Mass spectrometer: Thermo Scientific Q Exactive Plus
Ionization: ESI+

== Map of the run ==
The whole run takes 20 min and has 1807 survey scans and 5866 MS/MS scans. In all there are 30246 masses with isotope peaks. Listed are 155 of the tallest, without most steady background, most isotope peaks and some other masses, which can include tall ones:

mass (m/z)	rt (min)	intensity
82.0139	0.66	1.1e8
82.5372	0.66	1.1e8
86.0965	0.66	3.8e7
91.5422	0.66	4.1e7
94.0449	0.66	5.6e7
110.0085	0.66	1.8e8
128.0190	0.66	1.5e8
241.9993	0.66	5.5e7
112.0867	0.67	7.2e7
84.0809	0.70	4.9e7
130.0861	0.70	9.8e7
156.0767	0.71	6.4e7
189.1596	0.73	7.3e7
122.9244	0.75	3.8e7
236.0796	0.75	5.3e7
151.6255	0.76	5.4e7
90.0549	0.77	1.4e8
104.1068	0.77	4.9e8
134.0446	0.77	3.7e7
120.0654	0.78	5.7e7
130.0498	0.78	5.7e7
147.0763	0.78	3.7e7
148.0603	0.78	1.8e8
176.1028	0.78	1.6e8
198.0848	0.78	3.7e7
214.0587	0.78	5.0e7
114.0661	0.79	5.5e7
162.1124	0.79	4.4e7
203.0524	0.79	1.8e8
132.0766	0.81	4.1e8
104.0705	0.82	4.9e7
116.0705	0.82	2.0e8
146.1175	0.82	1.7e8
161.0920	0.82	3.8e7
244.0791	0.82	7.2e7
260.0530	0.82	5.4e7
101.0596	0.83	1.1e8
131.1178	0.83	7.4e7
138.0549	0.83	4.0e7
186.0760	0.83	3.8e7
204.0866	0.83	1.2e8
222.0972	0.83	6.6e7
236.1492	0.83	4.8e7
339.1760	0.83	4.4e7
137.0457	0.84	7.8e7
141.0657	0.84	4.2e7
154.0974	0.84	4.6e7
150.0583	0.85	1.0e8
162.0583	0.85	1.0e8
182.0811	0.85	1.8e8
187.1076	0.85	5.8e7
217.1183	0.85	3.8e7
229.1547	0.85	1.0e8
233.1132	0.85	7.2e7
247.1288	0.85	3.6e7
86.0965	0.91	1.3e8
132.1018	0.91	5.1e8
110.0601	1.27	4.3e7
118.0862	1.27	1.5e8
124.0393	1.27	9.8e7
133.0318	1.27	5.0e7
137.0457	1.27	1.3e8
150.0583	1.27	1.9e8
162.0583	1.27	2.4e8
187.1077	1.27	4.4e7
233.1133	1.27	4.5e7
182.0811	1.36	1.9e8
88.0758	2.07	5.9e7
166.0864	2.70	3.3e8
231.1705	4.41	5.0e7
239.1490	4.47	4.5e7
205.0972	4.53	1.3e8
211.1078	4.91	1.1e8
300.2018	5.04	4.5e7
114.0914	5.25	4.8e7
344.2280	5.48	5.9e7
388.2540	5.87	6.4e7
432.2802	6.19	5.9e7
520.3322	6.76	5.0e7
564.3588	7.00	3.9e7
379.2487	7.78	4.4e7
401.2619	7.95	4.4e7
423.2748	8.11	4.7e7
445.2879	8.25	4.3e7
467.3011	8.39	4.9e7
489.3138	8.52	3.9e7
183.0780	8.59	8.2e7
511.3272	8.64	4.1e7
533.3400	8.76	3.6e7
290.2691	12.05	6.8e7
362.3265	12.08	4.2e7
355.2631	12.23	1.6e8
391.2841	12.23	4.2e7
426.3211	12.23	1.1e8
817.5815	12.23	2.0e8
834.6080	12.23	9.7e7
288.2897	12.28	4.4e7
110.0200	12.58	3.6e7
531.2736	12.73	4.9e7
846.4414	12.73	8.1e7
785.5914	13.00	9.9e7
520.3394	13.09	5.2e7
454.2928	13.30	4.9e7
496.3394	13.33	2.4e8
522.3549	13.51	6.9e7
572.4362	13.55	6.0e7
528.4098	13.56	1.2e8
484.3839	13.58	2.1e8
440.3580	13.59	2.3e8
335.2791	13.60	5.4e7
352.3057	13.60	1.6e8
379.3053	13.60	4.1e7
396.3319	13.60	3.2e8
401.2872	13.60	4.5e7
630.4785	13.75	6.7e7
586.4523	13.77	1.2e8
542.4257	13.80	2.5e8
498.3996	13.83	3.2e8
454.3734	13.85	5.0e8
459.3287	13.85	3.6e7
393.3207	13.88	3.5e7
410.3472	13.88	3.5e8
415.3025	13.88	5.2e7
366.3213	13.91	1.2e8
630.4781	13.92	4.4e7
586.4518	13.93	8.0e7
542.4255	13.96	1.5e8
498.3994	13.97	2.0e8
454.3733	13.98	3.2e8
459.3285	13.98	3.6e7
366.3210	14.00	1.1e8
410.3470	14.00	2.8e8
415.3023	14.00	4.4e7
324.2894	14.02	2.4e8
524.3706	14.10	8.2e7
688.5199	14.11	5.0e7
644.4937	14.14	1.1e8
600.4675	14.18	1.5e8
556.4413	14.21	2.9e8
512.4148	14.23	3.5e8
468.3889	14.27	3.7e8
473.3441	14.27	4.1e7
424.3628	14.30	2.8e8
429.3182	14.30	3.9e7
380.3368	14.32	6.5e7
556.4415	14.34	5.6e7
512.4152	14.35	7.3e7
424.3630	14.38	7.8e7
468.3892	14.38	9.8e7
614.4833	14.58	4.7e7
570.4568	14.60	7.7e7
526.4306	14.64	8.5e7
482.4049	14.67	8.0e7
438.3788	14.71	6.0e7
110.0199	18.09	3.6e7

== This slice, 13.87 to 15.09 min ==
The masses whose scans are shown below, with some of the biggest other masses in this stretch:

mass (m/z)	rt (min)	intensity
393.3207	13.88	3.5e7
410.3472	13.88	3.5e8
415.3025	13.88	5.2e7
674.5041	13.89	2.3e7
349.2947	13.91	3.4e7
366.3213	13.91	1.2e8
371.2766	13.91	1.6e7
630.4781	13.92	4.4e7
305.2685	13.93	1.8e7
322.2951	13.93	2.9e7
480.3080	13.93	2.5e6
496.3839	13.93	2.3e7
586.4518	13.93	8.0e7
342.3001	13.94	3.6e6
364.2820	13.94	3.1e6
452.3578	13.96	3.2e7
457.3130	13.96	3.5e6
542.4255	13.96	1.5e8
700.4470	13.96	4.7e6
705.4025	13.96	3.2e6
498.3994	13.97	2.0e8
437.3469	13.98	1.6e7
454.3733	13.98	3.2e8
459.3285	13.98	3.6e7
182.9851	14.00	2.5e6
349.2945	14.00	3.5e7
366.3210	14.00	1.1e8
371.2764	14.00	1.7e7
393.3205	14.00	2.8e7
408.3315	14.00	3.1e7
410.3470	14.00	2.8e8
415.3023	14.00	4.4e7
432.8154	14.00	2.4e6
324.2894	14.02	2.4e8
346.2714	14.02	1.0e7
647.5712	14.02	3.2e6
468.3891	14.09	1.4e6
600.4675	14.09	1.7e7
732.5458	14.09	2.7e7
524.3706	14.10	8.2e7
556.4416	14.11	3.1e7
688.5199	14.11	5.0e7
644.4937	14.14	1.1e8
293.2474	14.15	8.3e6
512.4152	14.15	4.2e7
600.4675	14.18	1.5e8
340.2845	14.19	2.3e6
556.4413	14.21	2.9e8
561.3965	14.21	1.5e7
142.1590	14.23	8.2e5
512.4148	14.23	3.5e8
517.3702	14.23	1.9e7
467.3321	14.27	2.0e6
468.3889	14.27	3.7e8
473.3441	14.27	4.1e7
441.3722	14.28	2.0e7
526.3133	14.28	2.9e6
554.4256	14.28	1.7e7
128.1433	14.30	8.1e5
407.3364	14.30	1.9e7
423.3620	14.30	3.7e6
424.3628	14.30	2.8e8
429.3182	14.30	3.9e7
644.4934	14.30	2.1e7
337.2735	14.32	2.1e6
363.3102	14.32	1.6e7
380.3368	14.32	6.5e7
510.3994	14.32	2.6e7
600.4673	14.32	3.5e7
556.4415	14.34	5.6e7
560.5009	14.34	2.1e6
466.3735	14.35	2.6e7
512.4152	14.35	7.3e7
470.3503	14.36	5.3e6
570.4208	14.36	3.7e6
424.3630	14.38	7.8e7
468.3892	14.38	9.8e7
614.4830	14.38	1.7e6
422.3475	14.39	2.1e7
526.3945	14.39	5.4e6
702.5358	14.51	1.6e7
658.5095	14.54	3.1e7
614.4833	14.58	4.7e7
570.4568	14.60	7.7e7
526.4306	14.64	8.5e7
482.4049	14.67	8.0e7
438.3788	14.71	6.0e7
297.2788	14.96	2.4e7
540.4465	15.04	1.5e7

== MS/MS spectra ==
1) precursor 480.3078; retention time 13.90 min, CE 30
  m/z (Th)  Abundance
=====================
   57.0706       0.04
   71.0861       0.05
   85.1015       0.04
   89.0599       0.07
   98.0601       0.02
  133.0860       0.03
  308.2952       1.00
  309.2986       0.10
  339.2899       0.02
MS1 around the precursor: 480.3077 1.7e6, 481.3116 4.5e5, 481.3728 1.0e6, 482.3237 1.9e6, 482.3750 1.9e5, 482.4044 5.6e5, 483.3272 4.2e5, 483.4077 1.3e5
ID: [M+H]+ of C23H46NO7P; a weak lead is GP-NAE 18:1, CCCCCCCCC=CCCCCCCCC(=O)NCCOP(=O)(O)OCC(O)CO or something close to it.
Assigned peaks:
  308.2952: C20H38NO+
  89.0599: C4H9O2+
  85.1015: C6H13+
  71.0861: C5H11+

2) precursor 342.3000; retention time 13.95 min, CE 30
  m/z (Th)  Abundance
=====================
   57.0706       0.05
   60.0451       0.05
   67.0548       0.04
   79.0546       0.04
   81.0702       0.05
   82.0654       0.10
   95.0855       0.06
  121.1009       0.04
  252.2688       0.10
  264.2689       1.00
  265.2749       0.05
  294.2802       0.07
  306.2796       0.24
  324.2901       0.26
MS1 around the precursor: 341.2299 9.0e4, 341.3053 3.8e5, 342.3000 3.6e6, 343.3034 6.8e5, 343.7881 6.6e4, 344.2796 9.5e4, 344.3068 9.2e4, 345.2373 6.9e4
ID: C20H39NO3, seen as [M+H]+: Cer 18:1;O2/2:0. (ceramide).
Assigned peaks:
  324.2901: C20H38NO2+ loss of H2O
  306.2796: C20H36NO+ loss of 2 H2O
  294.2802: C19H36NO+ loss of CH4O2
  264.2689: C18H34N+ loss of C2H6O3
  252.2688: C17H34N+ loss of C3H6O3
  121.1009: C9H13+
  95.0855: C7H11+
  82.0654: C5H8N+
  81.0702: C6H9+
  79.0546: C6H7+
  67.0548: C5H7+
  60.0451: C2H6NO+
  57.0706: C4H9+

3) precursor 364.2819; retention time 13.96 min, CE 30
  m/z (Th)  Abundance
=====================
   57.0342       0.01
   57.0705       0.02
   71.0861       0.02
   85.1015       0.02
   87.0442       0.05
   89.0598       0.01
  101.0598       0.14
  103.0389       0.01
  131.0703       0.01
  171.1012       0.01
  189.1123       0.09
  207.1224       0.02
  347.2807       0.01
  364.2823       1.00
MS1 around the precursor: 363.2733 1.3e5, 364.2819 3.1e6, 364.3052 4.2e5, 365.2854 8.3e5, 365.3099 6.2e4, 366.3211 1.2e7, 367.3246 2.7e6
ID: Comes out with scan 2, and the two masses fit one molecule, C20H39NO3, as [M+H]+ there and [M+Na]+ here. Likely the lipid Cer 20:1;O2 (C20H39NO3, [M+Na]+). Another ion of the same compound would help confirm this.
Assigned peaks:
  364.2823: precursor
  171.1012: C9H15O3+
  131.0703: C6H11O3+
  103.0389: C4H7O3+
  101.0598: C5H9O2+
  87.0442: C4H7O2+
  85.1015: C6H13+
  71.0861: C5H11+
  57.0705: C4H9+
  57.0342: C3H5O+

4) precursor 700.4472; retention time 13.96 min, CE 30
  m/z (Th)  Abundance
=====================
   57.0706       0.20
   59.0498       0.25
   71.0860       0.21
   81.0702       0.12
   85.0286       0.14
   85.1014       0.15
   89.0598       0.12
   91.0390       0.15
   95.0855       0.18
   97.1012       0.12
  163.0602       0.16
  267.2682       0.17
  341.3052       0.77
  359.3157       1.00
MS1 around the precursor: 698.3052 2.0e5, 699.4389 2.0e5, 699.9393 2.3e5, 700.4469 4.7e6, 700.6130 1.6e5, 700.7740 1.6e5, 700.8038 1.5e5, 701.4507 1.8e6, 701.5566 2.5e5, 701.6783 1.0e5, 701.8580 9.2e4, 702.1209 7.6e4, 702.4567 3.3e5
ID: Tentative composition C33H66NO14+.
Assigned peaks:
  359.3157: C21H43O4+
  341.3052: C21H41O3+
  267.2682: C18H35O+
  163.0602: C6H11O5+
  97.1012: C7H13+
  95.0855: C7H11+
  91.0390: C3H7O3+
  89.0598: C4H9O2+
  85.1014: C6H13+
  85.0286: C4H5O2+
  81.0702: C6H9+
  71.0860: C5H11+
  59.0498: C3H7O+
  57.0706: C4H9+

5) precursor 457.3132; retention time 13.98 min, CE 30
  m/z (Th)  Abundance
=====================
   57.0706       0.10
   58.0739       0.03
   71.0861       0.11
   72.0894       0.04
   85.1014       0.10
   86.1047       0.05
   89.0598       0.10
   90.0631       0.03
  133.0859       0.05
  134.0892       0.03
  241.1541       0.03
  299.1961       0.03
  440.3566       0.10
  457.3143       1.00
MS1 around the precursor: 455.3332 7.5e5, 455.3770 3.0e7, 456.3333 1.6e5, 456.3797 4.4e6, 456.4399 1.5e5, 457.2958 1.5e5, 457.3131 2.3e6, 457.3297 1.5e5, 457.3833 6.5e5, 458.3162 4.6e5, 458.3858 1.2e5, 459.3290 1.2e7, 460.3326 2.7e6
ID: Tentative composition C23H46NaO7+. The call may need more than this one scan.
Assigned peaks:
  457.3143: precursor
  89.0598: C4H9O2+
  85.1014: C6H13+
  71.0861: C5H11+
  57.0706: C4H9+
Structure candidates for C23H46O7 [M+Na]+, most likely first:
  16% CCCCCCCCCCCCCOCCOCCOCCOCCOCC(=O)O
  84% not listed

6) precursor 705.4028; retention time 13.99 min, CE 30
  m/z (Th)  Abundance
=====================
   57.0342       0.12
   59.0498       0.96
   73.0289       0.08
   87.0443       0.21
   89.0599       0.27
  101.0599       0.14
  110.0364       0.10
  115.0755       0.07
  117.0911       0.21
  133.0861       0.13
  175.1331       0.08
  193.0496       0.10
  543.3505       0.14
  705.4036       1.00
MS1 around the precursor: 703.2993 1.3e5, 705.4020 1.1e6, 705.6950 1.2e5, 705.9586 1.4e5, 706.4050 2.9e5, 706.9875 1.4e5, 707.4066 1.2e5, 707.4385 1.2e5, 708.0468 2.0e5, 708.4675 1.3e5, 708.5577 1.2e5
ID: Tentative composition C33H62NaO14+.
Assigned peaks:
  705.4036: precursor
  543.3505: C27H52NaO9+
  193.0496: C10H9O4+
  175.1331: C9H19O3+
  117.0911: C6H13O2+
  115.0755: C6H11O2+
  110.0364: C6H6O2+•
  101.0599: C5H9O2+
  89.0599: C4H9O2+
  87.0443: C4H7O2+
  73.0289: C3H5O2+
  59.0498: C3H7O+
  57.0342: C3H5O+

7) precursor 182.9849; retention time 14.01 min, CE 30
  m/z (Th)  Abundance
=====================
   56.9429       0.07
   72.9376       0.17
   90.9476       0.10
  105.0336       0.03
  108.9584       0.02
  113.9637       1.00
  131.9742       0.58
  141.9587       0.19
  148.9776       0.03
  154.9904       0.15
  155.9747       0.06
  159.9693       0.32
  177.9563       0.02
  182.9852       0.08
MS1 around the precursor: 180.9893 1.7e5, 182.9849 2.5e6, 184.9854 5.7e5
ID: Likely inorganic or metal-containing ion.

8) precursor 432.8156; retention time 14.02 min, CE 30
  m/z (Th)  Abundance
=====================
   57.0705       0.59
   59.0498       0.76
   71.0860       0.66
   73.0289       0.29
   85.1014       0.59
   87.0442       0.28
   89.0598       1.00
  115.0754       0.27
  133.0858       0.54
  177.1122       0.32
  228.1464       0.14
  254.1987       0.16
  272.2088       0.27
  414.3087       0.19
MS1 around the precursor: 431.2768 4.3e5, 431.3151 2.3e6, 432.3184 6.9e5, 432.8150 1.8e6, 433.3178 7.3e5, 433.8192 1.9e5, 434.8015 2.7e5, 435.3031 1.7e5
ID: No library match. Formula: undetermined. Low-mass fragments fit 115.0754 C6H11O2+, 89.0598 C4H9O2+, 87.0442 C4H7O2+, 85.1014 C6H13+, 73.0289 C3H5O2+, 71.0860 C5H11+, 59.0498 C3H7O+. Possible markers: 89.0598 (polyethylene glycol unit).

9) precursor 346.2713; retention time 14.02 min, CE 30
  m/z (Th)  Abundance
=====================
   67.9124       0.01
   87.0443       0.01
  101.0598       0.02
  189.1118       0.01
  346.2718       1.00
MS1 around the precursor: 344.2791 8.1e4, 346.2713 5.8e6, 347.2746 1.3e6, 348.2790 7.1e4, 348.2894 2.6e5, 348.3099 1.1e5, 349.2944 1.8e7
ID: [M+Na]+ of NAE 18:2, C20H37NO2. Another ion of the same compound would help confirm this.
Assigned peaks:
  346.2718: precursor
  101.0598: C5H9O2+
  87.0443: C4H7O2+

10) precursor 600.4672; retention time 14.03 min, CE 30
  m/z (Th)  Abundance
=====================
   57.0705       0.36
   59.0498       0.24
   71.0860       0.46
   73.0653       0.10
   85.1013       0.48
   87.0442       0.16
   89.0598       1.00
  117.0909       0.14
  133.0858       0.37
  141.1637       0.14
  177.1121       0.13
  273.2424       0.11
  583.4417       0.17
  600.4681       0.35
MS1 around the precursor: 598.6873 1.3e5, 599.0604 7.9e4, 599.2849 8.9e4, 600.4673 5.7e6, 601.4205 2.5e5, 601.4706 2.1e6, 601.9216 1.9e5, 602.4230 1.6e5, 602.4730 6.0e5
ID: [M+NH4]+ of C30H62O10; a weak lead is CCCCCCCCCCOCC(C)OCC(C)OCCOCCOCCOCCOCCOCCOCCO or something close to it. Likely class: Organooxygen compounds.
Assigned peaks:
  600.4681: precursor
  583.4417: C30H63O10+ loss of NH3
  273.2424: C16H33O3+
  177.1121: C8H17O4+
  141.1637: C10H21+
  117.0909: C6H13O2+
  89.0598: C4H9O2+
  87.0442: C4H7O2+
  85.1013: C6H13+
  73.0653: C4H9O+
  71.0860: C5H11+
  59.0498: C3H7O+
  57.0705: C4H9+

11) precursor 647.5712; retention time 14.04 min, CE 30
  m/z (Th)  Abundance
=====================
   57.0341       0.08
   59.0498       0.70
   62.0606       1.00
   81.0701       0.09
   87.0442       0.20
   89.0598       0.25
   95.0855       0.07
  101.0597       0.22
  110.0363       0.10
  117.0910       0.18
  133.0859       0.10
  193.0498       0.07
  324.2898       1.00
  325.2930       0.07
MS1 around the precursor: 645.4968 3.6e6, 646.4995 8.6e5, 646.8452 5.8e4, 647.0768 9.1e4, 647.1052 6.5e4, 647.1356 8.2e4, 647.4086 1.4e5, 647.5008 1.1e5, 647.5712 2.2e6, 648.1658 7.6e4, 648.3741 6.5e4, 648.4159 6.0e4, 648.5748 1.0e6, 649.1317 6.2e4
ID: Elutes with scan 9, and the two masses fit one molecule, C20H37NO2, as [M+Na]+ there and [2M+H]+ here. From this scan alone: Possibly a dimer of the ion at 324.2898. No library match. Formula: undetermined. Low-mass fragments fit 117.0910 C6H13O2+, 101.0597 C5H9O2+, 95.0855 C7H11+, 89.0598 C4H9O2+, 87.0442 C4H7O2+, 81.0701 C6H9+, 62.0606 C2H8NO+, 59.0498 C3H7O+, 57.0341 C3H5O+. Possible markers: 89.0598 (polyethylene glycol unit).

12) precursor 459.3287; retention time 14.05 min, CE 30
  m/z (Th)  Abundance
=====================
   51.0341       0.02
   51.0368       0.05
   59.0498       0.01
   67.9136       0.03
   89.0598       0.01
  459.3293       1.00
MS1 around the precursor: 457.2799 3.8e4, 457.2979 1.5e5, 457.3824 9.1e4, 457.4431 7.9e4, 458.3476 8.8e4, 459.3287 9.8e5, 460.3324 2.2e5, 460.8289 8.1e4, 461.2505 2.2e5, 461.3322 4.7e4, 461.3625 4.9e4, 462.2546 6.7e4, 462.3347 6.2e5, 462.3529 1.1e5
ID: Composition C23H48NaO7+; not identified further. Another ion of the same compound would help confirm this.

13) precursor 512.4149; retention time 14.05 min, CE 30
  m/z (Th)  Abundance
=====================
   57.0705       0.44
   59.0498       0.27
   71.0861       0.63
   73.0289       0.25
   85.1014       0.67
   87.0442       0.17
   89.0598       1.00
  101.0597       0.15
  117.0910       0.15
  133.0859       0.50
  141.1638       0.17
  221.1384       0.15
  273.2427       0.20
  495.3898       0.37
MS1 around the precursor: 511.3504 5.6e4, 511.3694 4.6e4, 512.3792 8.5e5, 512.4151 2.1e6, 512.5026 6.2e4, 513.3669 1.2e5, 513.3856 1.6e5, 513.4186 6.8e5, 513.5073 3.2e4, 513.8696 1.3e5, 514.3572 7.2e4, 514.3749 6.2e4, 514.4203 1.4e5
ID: [M+NH4]+ of C26H54O8; a weak lead is Dodecylheptaglycol, CCCCCCCCCCCCOCCOCCOCCOCCOCCOCCOCCO or something close to it. Likely class: Organooxygen compounds.
Assigned peaks:
  495.3898: C26H55O8+ loss of NH3
  273.2427: C16H33O3+
  221.1384: C10H21O5+
  141.1638: C10H21+
  117.0910: C6H13O2+
  101.0597: C5H9O2+
  89.0598: C4H9O2+
  87.0442: C4H7O2+
  85.1014: C6H13+
  73.0289: C3H5O2+
  71.0861: C5H11+
  59.0498: C3H7O+
  57.0705: C4H9+

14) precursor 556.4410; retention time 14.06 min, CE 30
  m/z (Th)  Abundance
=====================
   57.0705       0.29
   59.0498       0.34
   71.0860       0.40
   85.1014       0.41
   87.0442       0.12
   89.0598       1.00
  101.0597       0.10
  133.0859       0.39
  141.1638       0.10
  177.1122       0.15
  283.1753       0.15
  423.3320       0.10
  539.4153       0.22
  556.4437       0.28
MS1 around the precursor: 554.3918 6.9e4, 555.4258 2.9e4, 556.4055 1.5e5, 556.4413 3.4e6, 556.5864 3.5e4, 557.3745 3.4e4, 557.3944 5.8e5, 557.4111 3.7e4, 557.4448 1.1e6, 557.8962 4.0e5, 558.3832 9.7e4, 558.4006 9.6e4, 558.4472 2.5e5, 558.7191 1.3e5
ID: [M+NH4]+ of C28H58O9; a weak lead is Octaethylene glycol monododecyl ether, CCCCCCCCCCCCOCCOCCOCCOCCOCCOCCOCCOCCO or something close to it. Likely class: Organooxygen compounds.
Assigned peaks:
  556.4437: precursor
  539.4153: C28H59O9+ loss of NH3
  423.3320: C22H47O7+
  283.1753: C12H27O7+
  177.1122: C8H17O4+
  141.1638: C10H21+
  101.0597: C5H9O2+
  89.0598: C4H9O2+
  87.0442: C4H7O2+
  85.1014: C6H13+
  71.0860: C5H11+
  59.0498: C3H7O+
  57.0705: C4H9+
Structure candidates for C28H58O9 [M+NH4]+, most likely first:
  43% Octaethylene glycol monododecyl ether, CCCCCCCCCCCCOCCOCCOCCOCCOCCOCCOCCOCCO
  57% not listed

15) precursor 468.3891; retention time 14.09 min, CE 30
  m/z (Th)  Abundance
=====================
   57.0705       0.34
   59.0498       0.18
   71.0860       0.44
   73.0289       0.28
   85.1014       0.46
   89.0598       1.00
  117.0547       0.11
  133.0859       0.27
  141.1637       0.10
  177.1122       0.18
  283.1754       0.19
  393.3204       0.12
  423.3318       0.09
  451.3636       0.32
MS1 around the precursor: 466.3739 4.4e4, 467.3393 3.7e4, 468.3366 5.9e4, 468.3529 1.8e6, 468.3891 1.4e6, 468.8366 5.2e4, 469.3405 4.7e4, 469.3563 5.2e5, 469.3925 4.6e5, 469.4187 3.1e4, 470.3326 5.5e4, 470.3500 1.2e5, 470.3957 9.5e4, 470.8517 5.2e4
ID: [M+NH4]+ of C24H50O7; a weak lead is Hexaethylene glycol monododecyl ether, CCCCCCCCCCCCOCCOCCOCCOCCOCCOCCO or something close to it. Likely class: Organooxygen compounds. The spectrum may be mixed.
Assigned peaks:
  451.3636: C24H51O7+ loss of NH3
  423.3318: C22H47O7+ loss of C2H7N
  393.3204: C21H45O6+ loss of C3H9NO
  283.1754: C12H27O7+
  141.1637: C10H21+
  117.0547: C5H9O3+
  85.1014: C6H13+
  73.0289: C3H5O2+
  71.0860: C5H11+
  59.0498: C3H7O+
  57.0705: C4H9+

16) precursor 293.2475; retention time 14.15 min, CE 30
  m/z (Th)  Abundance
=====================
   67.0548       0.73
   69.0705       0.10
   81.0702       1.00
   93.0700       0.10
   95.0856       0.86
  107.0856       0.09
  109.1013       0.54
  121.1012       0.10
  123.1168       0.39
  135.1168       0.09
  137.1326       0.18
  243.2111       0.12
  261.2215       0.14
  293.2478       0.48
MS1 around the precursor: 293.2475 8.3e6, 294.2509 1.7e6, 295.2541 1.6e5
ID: Tentatively the lipid FA 18:3 methyl ester (C19H32O2, [M+H]+).
Assigned peaks:
  293.2478: precursor
  261.2215: C18H29O+ loss of CH4O
  243.2111: C18H27+
  137.1326: C10H17+
  135.1168: C10H15+
  123.1168: C9H15+
  121.1012: C9H13+
  109.1013: C8H13+
  107.0856: C8H11+
  95.0856: C7H11+
  93.0700: C7H9+
  81.0702: C6H9+
  69.0705: C5H9+
  67.0548: C5H7+

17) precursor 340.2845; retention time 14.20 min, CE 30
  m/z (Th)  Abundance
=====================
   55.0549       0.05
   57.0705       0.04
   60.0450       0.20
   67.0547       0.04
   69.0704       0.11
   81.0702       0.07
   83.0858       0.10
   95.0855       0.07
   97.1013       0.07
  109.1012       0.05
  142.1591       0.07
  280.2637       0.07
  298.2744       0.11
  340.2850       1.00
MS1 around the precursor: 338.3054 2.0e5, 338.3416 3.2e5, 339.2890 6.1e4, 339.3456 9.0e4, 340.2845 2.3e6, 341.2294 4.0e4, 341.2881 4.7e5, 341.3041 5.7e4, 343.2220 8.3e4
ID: Ion C20H38NO3+, likely [M+H]+ of C20H37NO3; structure open.
Assigned peaks:
  340.2850: precursor
  298.2744: C18H36NO2+ loss of C2H2O
  280.2637: C18H34NO+ loss of C2H4O2
  142.1591: C9H20N+
  109.1012: C8H13+
  97.1013: C7H13+
  95.0855: C7H11+
  83.0858: C6H11+
  81.0702: C6H9+
  69.0704: C5H9+
  67.0547: C5H7+
  60.0450: C2H6NO+
  57.0705: C4H9+
  55.0549: C4H7+

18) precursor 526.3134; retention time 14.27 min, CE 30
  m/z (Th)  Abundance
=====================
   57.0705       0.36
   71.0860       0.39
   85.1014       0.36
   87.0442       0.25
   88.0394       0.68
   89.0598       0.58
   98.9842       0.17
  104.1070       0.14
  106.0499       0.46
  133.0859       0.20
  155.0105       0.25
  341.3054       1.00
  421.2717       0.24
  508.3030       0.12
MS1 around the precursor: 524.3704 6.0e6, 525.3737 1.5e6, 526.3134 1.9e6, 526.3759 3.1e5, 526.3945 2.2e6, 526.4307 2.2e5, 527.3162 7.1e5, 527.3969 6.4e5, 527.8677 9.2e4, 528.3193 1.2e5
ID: Likely the lipid LPS 18:0 (C24H48NO9P, [M+H]+). This scan alone may not settle the call. The spectrum may be mixed.
Assigned peaks:
  508.3030: C24H47NO8P+ loss of H2O
  421.2717: C21H42O6P+
  341.3054: C21H41O3+
  155.0105: C3H8O5P+
  106.0499: C3H8NO3+
  104.1070: C5H14NO+
  98.9842: H4O4P+
  89.0598: C4H9O2+
  88.0394: C3H6NO2+
  87.0442: C4H7O2+
  85.1014: C6H13+
  71.0860: C5H11+
  57.0705: C4H9+

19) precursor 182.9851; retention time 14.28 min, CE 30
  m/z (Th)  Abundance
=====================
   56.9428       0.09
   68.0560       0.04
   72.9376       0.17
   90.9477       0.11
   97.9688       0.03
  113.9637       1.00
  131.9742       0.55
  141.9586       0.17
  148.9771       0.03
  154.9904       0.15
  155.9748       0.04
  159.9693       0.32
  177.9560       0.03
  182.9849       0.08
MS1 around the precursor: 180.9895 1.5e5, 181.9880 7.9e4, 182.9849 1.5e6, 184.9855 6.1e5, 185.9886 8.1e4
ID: Likely inorganic or metal-containing ion.

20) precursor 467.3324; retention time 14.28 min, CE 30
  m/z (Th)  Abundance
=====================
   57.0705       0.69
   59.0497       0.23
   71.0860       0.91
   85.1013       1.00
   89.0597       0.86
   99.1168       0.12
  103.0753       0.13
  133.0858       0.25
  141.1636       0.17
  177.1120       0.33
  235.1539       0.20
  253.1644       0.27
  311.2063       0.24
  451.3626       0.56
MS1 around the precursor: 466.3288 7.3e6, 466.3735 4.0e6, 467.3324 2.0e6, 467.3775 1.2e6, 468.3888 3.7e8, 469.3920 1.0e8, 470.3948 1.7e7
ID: Composition C23H49NO6P+; not identified further. What was isolated is the M+1 isotope of that ion.

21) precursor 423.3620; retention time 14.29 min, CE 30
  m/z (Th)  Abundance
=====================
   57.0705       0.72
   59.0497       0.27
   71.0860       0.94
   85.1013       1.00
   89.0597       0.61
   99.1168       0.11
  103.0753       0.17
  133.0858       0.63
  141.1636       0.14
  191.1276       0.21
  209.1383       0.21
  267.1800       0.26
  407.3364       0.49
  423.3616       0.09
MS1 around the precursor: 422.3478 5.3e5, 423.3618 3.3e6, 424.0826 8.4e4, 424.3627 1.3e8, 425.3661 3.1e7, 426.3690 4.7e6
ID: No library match. Formula: undetermined. Low-mass fragments fit 141.1636 C10H21+, 103.0753 C5H11O2+, 99.1168 C7H15+, 89.0597 C4H9O2+, 85.1013 C6H13+, 71.0860 C5H11+, 59.0497 C3H7O+, 57.0705 C4H9+. Possible markers: 89.0597 (polyethylene glycol unit).

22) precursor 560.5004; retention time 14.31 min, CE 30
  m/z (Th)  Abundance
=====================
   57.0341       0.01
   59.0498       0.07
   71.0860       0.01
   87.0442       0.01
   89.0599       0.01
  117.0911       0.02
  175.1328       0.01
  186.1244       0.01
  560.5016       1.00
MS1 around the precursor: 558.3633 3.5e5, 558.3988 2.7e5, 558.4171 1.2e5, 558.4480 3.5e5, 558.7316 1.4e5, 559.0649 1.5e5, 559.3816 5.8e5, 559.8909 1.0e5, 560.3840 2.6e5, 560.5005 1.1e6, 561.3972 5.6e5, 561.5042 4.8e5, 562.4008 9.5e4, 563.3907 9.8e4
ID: Tentatively the lipid Cer 34:1;O2 (C34H67NO3, [M+Na]+). Another ion of the same compound would help confirm this.
Assigned peaks:
  560.5016: precursor
  175.1328: C9H19O3+
  117.0911: C6H13O2+
  87.0442: C4H7O2+
  71.0860: C5H11+
  59.0498: C3H7O+
  57.0341: C3H5O+

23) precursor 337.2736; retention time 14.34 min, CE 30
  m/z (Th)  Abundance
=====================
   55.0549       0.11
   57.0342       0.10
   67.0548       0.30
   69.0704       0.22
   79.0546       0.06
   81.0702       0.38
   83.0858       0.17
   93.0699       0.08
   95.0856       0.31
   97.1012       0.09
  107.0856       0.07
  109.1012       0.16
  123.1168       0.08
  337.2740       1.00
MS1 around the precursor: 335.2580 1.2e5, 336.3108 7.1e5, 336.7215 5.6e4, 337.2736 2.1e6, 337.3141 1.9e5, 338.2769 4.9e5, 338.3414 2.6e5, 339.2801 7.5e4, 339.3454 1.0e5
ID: Likely the lipid MG 18:2 (C21H38O4, [M+H-H2O]+).
Assigned peaks:
  337.2740: precursor
  123.1168: C9H15+
  109.1012: C8H13+
  107.0856: C8H11+
  97.1012: C7H13+
  95.0856: C7H11+
  93.0699: C7H9+
  83.0858: C6H11+
  81.0702: C6H9+
  79.0546: C6H7+
  69.0704: C5H9+
  67.0548: C5H7+
  57.0342: C3H5O+
  55.0549: C4H7+

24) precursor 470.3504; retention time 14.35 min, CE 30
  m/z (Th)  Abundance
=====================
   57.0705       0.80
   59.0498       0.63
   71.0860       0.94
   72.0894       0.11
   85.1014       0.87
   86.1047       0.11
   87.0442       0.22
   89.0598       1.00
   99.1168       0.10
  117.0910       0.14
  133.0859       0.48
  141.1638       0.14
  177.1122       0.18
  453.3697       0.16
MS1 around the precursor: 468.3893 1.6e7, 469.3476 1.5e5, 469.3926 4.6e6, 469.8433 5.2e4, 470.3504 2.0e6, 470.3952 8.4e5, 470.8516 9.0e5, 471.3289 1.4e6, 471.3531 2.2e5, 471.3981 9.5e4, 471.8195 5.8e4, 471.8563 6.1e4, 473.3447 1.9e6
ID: Likely multiply charged ion. Another ion of the same compound would help confirm this.

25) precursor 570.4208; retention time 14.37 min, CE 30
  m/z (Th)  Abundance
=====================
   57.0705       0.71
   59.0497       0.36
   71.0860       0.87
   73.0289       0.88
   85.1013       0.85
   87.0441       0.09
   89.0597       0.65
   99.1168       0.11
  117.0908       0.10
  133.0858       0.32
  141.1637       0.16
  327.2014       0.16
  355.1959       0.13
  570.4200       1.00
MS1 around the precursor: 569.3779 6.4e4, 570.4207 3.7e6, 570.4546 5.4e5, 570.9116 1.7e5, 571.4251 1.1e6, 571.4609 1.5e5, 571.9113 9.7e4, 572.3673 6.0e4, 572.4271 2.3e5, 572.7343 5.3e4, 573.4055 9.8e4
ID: Ion C28H60NO10+, likely [M+NH4]+ of C28H56O10; structure open. Likely class: Carboxylic acids and derivatives.
Assigned peaks:
  570.4200: precursor
  355.1959: C15H31O9+
  327.2014: C14H31O8+
  141.1637: C10H21+
  117.0908: C6H13O2+
  99.1168: C7H15+
  89.0597: C4H9O2+
  87.0441: C4H7O2+
  85.1013: C6H13+
  73.0289: C3H5O2+
  71.0860: C5H11+
  59.0497: C3H7O+
  57.0705: C4H9+

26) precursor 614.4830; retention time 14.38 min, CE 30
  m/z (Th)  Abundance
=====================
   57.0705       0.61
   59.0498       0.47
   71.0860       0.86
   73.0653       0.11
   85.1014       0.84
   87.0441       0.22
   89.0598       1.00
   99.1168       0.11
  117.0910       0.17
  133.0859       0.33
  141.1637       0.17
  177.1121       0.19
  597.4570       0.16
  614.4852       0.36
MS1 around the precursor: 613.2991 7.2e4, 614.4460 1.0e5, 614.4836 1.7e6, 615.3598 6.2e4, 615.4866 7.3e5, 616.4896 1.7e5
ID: [M+NH4]+ of C31H64O10; a weak lead is CCCCCCCCCCOCC(C)OCC(C)OCC(C)OCCOCCOCCOCCOCCOCCO or something close to it. Likely class: Organooxygen compounds.
Assigned peaks:
  614.4852: precursor
  597.4570: C31H65O10+ loss of NH3
  177.1121: C8H17O4+
  141.1637: C10H21+
  117.0910: C6H13O2+
  99.1168: C7H15+
  89.0598: C4H9O2+
  87.0441: C4H7O2+
  85.1014: C6H13+
  73.0653: C4H9O+
  71.0860: C5H11+
  59.0498: C3H7O+
  57.0705: C4H9+

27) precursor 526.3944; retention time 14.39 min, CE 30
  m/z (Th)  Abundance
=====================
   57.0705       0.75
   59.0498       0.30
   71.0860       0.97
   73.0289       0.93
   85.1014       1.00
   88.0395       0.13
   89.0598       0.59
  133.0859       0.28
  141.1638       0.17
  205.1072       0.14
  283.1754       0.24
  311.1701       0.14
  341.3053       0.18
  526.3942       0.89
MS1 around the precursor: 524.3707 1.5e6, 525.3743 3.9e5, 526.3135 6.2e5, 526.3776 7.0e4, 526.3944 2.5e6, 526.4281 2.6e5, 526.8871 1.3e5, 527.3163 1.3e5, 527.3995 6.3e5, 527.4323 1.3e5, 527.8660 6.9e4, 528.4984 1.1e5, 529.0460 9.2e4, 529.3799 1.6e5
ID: Tentative composition C26H56NO9+. The call may need more than this one scan.
Assigned peaks:
  526.3942: precursor
  311.1701: C13H27O8+
  283.1754: C12H27O7+
  205.1072: C9H17O5+
  141.1638: C10H21+
  89.0598: C4H9O2+
  85.1014: C6H13+
  73.0289: C3H5O2+
  71.0860: C5H11+
  59.0498: C3H7O+
  57.0705: C4H9+
Structure candidates for C26H52O9 [M+NH4]+, most likely first:
  37% CCCCCCCCCCCC(=O)OCCOCCOCCOCCOCCOCCOCCO
  63% not listed

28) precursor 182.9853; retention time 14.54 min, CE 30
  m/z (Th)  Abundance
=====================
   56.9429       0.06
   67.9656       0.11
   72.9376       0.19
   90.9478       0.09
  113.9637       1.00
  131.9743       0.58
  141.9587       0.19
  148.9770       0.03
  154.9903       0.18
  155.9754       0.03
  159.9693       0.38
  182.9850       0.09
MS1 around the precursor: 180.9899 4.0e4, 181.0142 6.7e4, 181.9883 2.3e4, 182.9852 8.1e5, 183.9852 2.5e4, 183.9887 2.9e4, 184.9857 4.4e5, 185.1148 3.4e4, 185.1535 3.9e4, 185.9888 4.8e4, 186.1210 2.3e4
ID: Likely inorganic or metal-containing ion.

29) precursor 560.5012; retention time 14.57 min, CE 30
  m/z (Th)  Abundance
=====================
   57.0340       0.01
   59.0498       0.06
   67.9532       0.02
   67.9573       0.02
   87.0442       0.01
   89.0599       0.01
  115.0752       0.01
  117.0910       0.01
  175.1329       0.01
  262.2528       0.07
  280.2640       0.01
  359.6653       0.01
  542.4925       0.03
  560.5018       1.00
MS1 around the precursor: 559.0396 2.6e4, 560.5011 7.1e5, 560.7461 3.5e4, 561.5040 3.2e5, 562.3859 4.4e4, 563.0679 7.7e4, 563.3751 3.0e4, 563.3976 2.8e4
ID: Likely the lipid Cer 34:1;O2 (C34H67NO3, [M+Na]+). Another ion of the same compound would help confirm this.
Assigned peaks:
  560.5018: precursor
  542.4925: C34H65NNaO2+ loss of H2O
  280.2640: C18H34NO+
  262.2528: C18H32N+
  175.1329: C9H19O3+
  117.0910: C6H13O2+
  115.0752: C6H11O2+
  87.0442: C4H7O2+
  59.0498: C3H7O+
  57.0340: C3H5O+

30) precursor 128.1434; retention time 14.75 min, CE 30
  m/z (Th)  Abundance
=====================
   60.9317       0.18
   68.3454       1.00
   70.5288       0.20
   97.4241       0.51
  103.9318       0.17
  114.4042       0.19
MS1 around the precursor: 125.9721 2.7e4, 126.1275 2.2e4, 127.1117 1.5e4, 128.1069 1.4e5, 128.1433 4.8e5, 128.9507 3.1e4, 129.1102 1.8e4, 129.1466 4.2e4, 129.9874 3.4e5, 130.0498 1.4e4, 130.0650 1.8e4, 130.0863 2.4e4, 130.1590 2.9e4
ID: Composition C8H18N+; not identified further. This scan alone may not settle the call. Much of the strong signal is not assigned to this ion.

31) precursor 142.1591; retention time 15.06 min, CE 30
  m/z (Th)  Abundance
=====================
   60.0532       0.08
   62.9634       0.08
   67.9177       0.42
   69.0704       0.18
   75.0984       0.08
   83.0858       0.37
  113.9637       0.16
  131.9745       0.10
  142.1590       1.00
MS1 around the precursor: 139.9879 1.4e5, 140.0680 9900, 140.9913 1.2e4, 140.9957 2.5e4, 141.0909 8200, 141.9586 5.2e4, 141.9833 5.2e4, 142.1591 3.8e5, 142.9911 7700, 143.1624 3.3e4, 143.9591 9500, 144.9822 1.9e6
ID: Composition C9H20N+; not identified further.

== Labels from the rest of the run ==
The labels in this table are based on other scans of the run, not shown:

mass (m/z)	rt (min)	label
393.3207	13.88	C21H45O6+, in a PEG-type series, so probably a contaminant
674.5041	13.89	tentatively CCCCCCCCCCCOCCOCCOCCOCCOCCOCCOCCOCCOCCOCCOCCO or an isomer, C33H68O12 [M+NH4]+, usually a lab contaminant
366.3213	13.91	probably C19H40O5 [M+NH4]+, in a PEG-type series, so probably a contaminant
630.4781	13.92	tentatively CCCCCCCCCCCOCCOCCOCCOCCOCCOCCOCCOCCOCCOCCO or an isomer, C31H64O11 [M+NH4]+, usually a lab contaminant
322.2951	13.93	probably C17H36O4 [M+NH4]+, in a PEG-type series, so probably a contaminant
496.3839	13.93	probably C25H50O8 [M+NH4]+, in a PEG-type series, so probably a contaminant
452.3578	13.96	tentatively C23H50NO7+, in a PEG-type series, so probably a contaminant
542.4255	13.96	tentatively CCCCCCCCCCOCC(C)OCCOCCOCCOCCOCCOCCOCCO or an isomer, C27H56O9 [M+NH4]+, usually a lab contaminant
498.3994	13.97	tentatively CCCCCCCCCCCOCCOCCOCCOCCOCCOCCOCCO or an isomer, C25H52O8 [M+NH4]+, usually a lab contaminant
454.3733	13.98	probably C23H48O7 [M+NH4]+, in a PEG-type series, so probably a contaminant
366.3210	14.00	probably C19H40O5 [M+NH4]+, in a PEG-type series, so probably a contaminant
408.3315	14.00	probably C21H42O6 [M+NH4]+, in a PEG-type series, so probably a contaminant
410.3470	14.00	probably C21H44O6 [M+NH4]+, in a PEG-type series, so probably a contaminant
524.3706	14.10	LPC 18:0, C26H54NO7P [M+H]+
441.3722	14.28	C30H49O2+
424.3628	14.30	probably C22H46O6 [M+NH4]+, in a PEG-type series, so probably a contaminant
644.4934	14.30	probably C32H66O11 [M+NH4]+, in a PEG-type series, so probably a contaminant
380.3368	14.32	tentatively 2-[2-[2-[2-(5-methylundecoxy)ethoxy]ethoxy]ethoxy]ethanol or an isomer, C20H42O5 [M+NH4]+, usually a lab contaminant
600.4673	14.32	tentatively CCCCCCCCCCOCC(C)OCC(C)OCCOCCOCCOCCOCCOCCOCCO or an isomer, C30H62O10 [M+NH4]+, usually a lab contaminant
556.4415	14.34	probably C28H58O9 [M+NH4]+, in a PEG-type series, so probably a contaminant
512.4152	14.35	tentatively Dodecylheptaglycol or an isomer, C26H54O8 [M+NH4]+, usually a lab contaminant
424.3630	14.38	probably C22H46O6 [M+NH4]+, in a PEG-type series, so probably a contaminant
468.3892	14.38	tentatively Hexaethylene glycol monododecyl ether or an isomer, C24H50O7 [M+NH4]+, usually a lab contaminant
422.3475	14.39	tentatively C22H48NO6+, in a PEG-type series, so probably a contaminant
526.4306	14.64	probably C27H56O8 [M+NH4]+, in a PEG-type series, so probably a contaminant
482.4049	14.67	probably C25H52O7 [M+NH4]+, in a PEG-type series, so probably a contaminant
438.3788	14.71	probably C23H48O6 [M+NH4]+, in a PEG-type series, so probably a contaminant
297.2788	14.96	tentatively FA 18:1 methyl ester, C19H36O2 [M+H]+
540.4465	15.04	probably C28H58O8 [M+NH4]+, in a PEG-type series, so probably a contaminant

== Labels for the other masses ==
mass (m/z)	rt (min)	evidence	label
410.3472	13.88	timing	probably [M+NH4]+ of the molecule that gives 393.3207 (C21H44O6), in a PEG-type series, so probably a contaminant
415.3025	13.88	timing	probably [M+Na]+ of the molecule that gives 393.3207 (C21H44O6), in a PEG-type series, so probably a contaminant
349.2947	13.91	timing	probably [M+H]+ of the molecule that gives 366.3213 (C19H40O5), in a PEG-type series, so probably a contaminant
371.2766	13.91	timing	probably [M+Na]+ of the molecule that gives 366.3213 (C19H40O5), in a PEG-type series, so probably a contaminant
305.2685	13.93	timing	probably [M+H]+ of the molecule that gives 322.2951 (C17H36O4), in a PEG-type series, so probably a contaminant
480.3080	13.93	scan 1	tentatively GP-NAE 18:1 or an isomer, C23H46NO7P [M+H]+
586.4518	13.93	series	probably an ethoxylated polymer, in a series with steps of C2H4O
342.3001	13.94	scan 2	putatively Cer 18:1;O2/2:0, C20H39NO3 [M+H]+
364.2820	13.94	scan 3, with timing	probably [M+Na]+ of the molecule that gives 342.3001 (putatively Cer 18:1;O2/2:0)
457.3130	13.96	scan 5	tentatively C23H46NaO7+
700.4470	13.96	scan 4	tentatively C33H66NO14+
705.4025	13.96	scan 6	tentatively C33H62NaO14+
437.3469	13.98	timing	probably [M+H]+ of the molecule that gives 454.3733 (C23H48O7), in a PEG-type series, so probably a contaminant
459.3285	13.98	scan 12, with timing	probably [M+Na]+ of the molecule that gives 454.3733 (C23H48O7), in a PEG-type series, so probably a contaminant
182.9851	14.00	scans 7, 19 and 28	probably an inorganic or metal-containing ion
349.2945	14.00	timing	probably [M+H]+ of the molecule that gives 366.3210 (C19H40O5), in a PEG-type series, so probably a contaminant
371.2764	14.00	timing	probably [M+Na]+ of the molecule that gives 366.3210 (C19H40O5), in a PEG-type series, so probably a contaminant
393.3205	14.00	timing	probably [M+H]+ of the molecule that gives 410.3470 (C21H44O6), in a PEG-type series, so probably a contaminant
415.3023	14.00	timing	probably [M+Na]+ of the molecule that gives 410.3470 (C21H44O6), in a PEG-type series, so probably a contaminant
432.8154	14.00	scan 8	unassigned
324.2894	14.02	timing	probably [M+H]+ of the molecule that gives 346.2714 (likely NAE 18:2)
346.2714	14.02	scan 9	likely NAE 18:2, C20H37NO2 [M+Na]+
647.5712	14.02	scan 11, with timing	probably [2M+H]+ of the molecule that gives 346.2714 (likely NAE 18:2)
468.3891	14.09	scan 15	tentatively Hexaethylene glycol monododecyl ether or an isomer, C24H50O7 [M+NH4]+ (the spectrum may be mixed), usually a lab contaminant
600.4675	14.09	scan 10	tentatively CCCCCCCCCCOCC(C)OCC(C)OCCOCCOCCOCCOCCOCCOCCO or an isomer, C30H62O10 [M+NH4]+, usually a lab contaminant
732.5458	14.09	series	probably an ethoxylated polymer, in a series with steps of C2H4O
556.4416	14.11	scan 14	tentatively Octaethylene glycol monododecyl ether or an isomer, C28H58O9 [M+NH4]+, usually a lab contaminant
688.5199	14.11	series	probably an ethoxylated polymer, in a series with steps of C2H4O
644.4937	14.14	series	probably an ethoxylated polymer, in a series with steps of C2H4O
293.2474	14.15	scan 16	tentatively FA 18:3 methyl ester, C19H32O2 [M+H]+
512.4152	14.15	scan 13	tentatively Dodecylheptaglycol or an isomer, C26H54O8 [M+NH4]+, usually a lab contaminant
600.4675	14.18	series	probably an ethoxylated polymer, in a series with steps of C2H4O
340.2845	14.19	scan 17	probably C20H37NO3 [M+H]+
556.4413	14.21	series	probably an ethoxylated polymer, in a series with steps of C2H4O
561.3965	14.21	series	probably an ethoxylated polymer, in a series with steps of C2H4O
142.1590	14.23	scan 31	probably C9H20N+
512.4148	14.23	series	probably an ethoxylated polymer, in a series with steps of C2H4O
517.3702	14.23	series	probably an ethoxylated polymer, in a series with steps of C2H4O
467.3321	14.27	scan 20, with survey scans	probably an isotope peak of 466.3288
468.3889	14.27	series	probably an ethoxylated polymer, in a series with steps of C2H4O
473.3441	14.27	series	probably an ethoxylated polymer, in a series with steps of C2H4O
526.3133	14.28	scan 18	likely LPS 18:0, C24H48NO9P [M+H]+ (the spectrum may be mixed)
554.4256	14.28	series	probably an ethoxylated polymer, in a series with steps of C2H4O
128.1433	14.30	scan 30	probably C8H18N+ (the spectrum may be mixed)
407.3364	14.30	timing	probably [M+H]+ of the molecule that gives 424.3628 (C22H46O6), in a PEG-type series, so probably a contaminant
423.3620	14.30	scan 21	unassigned
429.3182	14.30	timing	probably [M+Na]+ of the molecule that gives 424.3628 (C22H46O6), in a PEG-type series, so probably a contaminant
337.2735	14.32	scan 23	likely MG 18:2, C21H38O4 [M+H-H2O]+
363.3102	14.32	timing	probably [M+H]+ of the molecule that gives 380.3368 (C20H42O5), usually a lab contaminant
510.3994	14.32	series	probably an ethoxylated polymer, in a series with steps of C2H4O
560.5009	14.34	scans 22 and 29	likely Cer 34:1;O2, C34H67NO3 [M+Na]+
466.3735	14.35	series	probably an ethoxylated polymer, in a series with steps of C2H4O
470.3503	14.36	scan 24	probably a multiply charged ion
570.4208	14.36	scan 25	probably C28H56O10 [M+NH4]+
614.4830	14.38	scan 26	tentatively CCCCCCCCCCOCC(C)OCC(C)OCC(C)OCCOCCOCCOCCOCCOCCO or an isomer, C31H64O10 [M+NH4]+, usually a lab contaminant
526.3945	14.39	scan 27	tentatively C26H56NO9+
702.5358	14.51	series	probably an ethoxylated polymer, in a series with steps of C2H4O
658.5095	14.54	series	probably an ethoxylated polymer, in a series with steps of C2H4O
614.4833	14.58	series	probably an ethoxylated polymer, in a series with steps of C2H4O
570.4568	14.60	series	probably an ethoxylated polymer, in a series with steps of C2H4O

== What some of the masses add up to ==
- At 13.88 min, 3 masses probably come from one molecule, C21H44O6, in a PEG-type series, so probably a contaminant: 393.3207 [M+H]+, 415.3025 [M+Na]+ and 410.3472 [M+NH4]+.
- At 13.91 min, 3 masses probably come from one molecule, C19H40O5, in a PEG-type series, so probably a contaminant: 366.3213 [M+NH4]+, 349.2947 [M+H]+ and 371.2766 [M+Na]+.
- At 13.93 min, 2 masses probably come from one molecule, C17H36O4, in a PEG-type series, so probably a contaminant: 322.2951 [M+NH4]+ and 305.2685 [M+H]+.
- At 13.94 min, 2 masses probably come from one molecule, putatively Cer 18:1;O2/2:0 (C20H39NO3): 342.3001 [M+H]+ and 364.2820 [M+Na]+.
- At 13.98 min, 3 masses probably come from one molecule, C23H48O7, in a PEG-type series, so probably a contaminant: 454.3733 [M+NH4]+, 437.3469 [M+H]+ and 459.3285 [M+Na]+.
- At 14.00 min, 3 masses probably come from one molecule, C21H44O6, in a PEG-type series, so probably a contaminant: 410.3470 [M+NH4]+, 393.3205 [M+H]+ and 415.3023 [M+Na]+.
- At 14.00 min, 3 masses probably come from one molecule, C19H40O5, in a PEG-type series, so probably a contaminant: 366.3210 [M+NH4]+, 349.2945 [M+H]+ and 371.2764 [M+Na]+.
- At 14.02 min, 3 masses probably come from one molecule, likely NAE 18:2 (C20H37NO2): 346.2714 [M+Na]+, 324.2894 [M+H]+ and 647.5712 [2M+H]+.
- At 14.30 min, 3 masses probably come from one molecule, C22H46O6, in a PEG-type series, so probably a contaminant: 424.3628 [M+NH4]+, 407.3364 [M+H]+ and 429.3182 [M+Na]+.
- At 14.32 min, 2 masses probably come from one molecule, tentatively 2-[2-[2-[2-(5-methylundecoxy)ethoxy]ethoxy]ethoxy]ethanol or an isomer (C20H42O5), usually a lab contaminant: 380.3368 [M+NH4]+ and 363.3102 [M+H]+.